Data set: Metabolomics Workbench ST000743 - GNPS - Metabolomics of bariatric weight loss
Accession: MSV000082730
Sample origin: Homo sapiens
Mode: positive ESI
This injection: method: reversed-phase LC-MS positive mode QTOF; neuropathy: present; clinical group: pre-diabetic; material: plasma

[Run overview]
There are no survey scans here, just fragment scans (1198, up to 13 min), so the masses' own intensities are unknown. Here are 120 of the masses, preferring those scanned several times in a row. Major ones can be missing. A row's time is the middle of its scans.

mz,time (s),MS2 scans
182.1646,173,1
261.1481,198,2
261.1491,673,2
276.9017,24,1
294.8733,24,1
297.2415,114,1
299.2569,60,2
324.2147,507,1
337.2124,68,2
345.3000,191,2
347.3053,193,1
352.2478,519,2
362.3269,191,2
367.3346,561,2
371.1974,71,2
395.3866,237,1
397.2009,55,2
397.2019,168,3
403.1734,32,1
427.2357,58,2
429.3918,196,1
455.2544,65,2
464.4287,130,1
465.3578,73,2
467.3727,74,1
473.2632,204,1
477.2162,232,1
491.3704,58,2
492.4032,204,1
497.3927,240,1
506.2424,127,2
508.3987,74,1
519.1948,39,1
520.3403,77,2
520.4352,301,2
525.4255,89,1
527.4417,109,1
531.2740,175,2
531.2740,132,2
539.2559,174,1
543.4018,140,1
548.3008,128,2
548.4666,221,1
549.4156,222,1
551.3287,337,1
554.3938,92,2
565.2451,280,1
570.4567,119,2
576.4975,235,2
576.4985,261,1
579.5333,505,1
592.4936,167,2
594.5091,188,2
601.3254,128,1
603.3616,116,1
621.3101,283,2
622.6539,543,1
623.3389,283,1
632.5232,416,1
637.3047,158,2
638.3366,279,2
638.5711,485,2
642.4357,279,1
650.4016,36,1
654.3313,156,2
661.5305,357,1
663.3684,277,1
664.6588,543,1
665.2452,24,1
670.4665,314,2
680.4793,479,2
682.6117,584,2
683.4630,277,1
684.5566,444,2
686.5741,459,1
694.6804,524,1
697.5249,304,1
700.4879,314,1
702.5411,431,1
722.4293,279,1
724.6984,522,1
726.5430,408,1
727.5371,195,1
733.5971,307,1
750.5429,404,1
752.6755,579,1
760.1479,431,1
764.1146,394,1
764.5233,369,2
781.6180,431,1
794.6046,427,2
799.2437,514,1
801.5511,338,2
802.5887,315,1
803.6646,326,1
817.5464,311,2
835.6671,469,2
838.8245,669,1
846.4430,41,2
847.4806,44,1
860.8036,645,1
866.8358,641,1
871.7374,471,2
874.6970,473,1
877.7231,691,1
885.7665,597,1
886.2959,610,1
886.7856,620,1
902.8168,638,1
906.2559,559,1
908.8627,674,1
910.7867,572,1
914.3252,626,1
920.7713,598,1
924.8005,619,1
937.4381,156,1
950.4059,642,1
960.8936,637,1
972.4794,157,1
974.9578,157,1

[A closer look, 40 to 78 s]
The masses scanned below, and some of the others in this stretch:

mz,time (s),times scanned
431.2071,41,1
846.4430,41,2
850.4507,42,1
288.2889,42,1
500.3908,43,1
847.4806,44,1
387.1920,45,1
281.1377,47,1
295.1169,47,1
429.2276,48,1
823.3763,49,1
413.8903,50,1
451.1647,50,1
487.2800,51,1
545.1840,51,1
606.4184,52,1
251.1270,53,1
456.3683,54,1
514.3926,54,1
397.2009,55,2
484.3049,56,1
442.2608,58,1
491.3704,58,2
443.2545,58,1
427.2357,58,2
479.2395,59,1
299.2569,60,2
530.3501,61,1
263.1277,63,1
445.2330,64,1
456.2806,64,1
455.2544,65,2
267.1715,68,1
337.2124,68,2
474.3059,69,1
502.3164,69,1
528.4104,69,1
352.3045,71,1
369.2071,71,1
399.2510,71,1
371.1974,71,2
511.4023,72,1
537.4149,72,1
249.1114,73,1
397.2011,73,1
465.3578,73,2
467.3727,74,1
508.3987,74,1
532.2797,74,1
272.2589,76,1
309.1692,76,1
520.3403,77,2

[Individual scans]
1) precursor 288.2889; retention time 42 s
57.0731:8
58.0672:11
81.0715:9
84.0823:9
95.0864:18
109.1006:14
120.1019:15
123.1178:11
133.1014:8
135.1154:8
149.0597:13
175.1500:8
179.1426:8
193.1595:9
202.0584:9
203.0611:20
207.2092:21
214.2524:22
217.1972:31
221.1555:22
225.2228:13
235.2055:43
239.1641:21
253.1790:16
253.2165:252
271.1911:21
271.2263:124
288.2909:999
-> Ion formula probably C17H38NO2+.

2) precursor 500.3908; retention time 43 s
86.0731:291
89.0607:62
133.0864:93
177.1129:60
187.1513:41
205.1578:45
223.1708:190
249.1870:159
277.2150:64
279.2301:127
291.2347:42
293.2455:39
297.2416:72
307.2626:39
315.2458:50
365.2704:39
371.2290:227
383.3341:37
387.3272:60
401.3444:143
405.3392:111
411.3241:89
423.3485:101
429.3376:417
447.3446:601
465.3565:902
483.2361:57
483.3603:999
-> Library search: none. No confident formula. Low-mass fragments fit 133.0864 C6H13O3+, 89.0607 C4H9O2+.

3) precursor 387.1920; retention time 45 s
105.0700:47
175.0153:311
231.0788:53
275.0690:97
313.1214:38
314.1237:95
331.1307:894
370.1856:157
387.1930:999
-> Ion formula probably C21H27N2O5+. Another ion of the same compound would help confirm this. Confidence 0.61.
Peak formulas, by exact mass:
- 387.1930 = C21H27N2O5+ (precursor)
- 331.1307 = C17H19N2O5+ (loss of C4H8)
- 105.0700 = C8H9+

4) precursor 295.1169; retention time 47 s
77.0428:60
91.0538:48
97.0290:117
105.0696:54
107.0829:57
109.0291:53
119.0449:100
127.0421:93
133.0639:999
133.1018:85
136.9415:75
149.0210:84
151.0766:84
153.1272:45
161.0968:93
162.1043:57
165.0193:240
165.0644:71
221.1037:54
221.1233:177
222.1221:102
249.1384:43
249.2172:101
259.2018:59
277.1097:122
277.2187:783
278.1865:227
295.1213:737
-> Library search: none. No confident formula. Precursor loses C6H10O5 to 133.0639. Low-mass fragments fit 133.1018 C10H13+, 109.0291 C6H5O2+, 105.0696 C8H9+, 97.0290 C5H5O2+.

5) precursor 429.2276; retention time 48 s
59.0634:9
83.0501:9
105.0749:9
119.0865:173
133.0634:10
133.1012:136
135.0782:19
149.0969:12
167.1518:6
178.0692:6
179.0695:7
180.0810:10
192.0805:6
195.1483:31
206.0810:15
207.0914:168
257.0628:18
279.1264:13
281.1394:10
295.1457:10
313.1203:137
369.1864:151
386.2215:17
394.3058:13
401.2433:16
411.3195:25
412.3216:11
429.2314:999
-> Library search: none. Candidate ion formulas, none certain: C26H29N4O2+, score 0.23. Low-mass fragments fit 149.0969 C10H13O+, 133.1012 C10H13+, 119.0865 C9H11+.

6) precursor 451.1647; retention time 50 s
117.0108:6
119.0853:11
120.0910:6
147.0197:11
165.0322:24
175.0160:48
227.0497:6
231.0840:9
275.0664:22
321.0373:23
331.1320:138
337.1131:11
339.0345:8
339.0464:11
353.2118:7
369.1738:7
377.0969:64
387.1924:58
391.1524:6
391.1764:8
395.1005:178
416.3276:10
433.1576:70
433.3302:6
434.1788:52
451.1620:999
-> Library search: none. No confident formula. Precursor loses C4H8 to 395.1005. Low-mass fragments fit 119.0853 C9H11+.

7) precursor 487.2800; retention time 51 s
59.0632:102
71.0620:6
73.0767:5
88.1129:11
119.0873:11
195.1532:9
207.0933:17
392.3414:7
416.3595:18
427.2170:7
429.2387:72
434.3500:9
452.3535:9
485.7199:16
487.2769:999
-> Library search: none. No confident formula. Low-mass fragments fit 88.1129 C5H14N+, 73.0767 C3H9N2+.

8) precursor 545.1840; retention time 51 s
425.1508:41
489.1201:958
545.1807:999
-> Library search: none. Candidate ion formulas, none certain: C32H30KN2O4+, score 0.15. Precursor loses C4H8 to 489.1201.

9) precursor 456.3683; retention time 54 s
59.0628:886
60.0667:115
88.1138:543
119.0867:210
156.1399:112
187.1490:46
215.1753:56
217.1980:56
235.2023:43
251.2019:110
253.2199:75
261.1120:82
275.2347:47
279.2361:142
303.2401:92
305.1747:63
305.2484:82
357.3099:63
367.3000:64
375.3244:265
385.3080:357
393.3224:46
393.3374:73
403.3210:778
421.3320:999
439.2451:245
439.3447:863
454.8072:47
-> Ion formula probably C26H50NO5+.

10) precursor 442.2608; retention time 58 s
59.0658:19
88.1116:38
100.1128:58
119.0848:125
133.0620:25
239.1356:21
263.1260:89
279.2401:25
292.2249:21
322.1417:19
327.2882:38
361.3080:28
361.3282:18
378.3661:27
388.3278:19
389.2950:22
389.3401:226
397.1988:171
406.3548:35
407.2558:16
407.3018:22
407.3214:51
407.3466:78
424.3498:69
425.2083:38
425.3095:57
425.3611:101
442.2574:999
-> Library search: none. No confident formula. Low-mass fragments fit 119.0848 C9H11+, 100.1128 C6H14N+, 88.1116 C5H14N+.

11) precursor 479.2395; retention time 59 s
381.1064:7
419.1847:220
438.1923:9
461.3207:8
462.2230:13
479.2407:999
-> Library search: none. Candidate ion formulas, none certain: C22H40O9P+, score 0.21.

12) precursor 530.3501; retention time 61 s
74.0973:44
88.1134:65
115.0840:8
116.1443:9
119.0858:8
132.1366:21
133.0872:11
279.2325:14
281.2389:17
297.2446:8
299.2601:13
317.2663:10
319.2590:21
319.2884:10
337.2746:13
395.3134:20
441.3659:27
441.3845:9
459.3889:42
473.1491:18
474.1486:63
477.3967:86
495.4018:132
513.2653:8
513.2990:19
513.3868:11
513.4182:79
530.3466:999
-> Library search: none. No confident formula. Low-mass fragments fit 119.0858 C9H11+, 116.1443 C7H18N+, 74.0973 C4H12N+.

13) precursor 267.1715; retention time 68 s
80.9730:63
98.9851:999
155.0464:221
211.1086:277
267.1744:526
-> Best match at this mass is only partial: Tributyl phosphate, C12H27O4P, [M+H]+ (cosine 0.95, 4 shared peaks). Candidate ion formulas, none certain: C12H28O4P+, score 0.67; C17H24NaO+, score 0.09. Top candidate: [M+H]+ of C12H27O4P. If C12H28O4P+: assigned ions: 211.1086 C8H20O4P+, 155.0464 C4H12O4P+, 98.9851 H4O4P+, 80.9730 H2O3P+. Precursor loses C4H8 to 211.1086.

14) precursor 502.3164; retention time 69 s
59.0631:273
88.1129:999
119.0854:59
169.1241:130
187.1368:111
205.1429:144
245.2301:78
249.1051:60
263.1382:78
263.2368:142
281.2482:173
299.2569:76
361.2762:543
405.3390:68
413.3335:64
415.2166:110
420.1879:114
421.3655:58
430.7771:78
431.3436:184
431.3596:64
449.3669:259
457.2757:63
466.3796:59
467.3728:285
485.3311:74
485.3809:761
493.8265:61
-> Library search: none. No confident formula. Low-mass fragments fit 119.0854 C9H11+, 88.1129 C5H14N+.

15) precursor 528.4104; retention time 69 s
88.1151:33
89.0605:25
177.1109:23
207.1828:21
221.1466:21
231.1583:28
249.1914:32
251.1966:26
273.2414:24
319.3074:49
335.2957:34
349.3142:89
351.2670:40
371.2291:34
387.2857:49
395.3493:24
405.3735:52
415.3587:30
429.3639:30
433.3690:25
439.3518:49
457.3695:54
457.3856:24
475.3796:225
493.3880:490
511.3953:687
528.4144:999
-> Ion formula probably C26H58NO9+. A better scan would help confirm this.

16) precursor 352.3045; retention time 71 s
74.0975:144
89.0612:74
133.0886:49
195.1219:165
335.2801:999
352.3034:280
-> Ion formula probably C18H42NO5+. This spectrum alone may not be enough to confirm it. Confidence 0.52.
Peak formulas, by exact mass:
- 352.3034 = C18H42NO5+ (precursor)
- 335.2801 = C18H39O5+ (loss of NH3)
- 195.1219 = C8H19O5+ (loss of C10H23N)
Structure candidates for C18H38O5 [M+NH4]+, most likely first:
- 2-[2-[2-(2-decoxyethoxy)ethoxy]ethoxy]ethanol, CCCCCCCCCCOCCOCCOCCOCCO, p=14%
- 2-[2-[2-(2-decan-2-yloxyethoxy)ethoxy]ethoxy]ethanol, CCCCCCCCC(C)OCCOCCOCCOCCO, p=8%
- other, p=78%

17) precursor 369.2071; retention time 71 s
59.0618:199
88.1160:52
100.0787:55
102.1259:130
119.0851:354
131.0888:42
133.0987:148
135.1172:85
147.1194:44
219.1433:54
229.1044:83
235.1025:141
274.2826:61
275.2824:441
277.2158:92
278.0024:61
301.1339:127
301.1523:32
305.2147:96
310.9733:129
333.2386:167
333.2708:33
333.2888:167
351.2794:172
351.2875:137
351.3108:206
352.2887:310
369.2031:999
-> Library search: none. No confident formula. Low-mass fragments fit 135.1172 C10H15+, 119.0851 C9H11+.

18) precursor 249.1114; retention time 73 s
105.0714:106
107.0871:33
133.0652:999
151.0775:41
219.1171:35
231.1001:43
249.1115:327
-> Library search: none. Candidate ion formulas, none certain: C14H17O4+, score 0.90. Top candidate: [M+H]+ of C14H16O4. If C14H17O4+: fragment formulas: 231.1001 C14H15O3+, 133.0652 C9H9O+.

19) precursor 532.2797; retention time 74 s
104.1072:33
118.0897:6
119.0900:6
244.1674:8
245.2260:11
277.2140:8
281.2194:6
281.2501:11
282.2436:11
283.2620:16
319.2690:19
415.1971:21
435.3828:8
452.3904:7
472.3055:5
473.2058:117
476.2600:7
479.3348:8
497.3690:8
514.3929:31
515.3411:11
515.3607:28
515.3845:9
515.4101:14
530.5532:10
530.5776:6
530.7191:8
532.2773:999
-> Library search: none. No confident formula. Precursor loses C3H9N to 473.2058. Low-mass fragments fit 104.1072 C5H14NO+. Often a marker: 104.1072 (choline); isomers are possible.

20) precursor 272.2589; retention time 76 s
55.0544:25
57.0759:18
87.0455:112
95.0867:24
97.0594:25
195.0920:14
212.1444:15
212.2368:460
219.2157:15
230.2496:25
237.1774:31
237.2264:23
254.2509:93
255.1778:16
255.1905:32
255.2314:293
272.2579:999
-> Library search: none. Candidate ion formulas, none certain: C16H34NO2+, score 0.91. Top candidate: [M+H]+ of C16H33NO2. If C16H34NO2+: assigned product ions: 255.2314 C16H31O2+, 212.2368 C14H30N+, 55.0544 C4H7+. Precursor loses NH3 to 255.2314, C2H4O2 to 212.2368.

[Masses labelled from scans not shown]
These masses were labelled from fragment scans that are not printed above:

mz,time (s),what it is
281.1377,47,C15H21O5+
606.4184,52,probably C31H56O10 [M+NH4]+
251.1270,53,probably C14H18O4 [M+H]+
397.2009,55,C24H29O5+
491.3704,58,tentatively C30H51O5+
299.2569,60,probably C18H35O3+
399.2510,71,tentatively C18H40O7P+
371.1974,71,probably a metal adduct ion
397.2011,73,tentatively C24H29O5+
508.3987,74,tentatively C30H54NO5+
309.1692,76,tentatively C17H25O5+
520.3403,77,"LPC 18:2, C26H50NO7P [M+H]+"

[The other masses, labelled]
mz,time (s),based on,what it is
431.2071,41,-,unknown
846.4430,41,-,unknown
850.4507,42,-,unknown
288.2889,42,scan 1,tentatively C17H38NO2+
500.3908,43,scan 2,unknown
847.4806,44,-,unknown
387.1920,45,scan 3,tentatively C21H27N2O5+
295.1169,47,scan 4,unknown
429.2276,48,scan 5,unknown
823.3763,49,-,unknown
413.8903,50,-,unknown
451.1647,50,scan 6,unknown
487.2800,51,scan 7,unknown
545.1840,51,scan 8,unknown
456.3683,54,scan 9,tentatively C26H50NO5+
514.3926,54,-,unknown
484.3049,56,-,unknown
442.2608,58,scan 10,unknown
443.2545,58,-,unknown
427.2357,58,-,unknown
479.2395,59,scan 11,unknown
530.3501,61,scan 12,unknown
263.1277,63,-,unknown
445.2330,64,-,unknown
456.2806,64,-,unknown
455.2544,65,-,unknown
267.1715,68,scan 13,unknown
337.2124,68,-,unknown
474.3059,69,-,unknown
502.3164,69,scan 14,unknown
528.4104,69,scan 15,tentatively C26H58NO9+
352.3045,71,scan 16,tentatively C18H42NO5+
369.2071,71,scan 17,unknown
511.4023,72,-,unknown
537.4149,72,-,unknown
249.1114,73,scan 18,unknown
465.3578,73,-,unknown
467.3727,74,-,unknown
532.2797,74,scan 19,unknown
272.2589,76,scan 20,unknown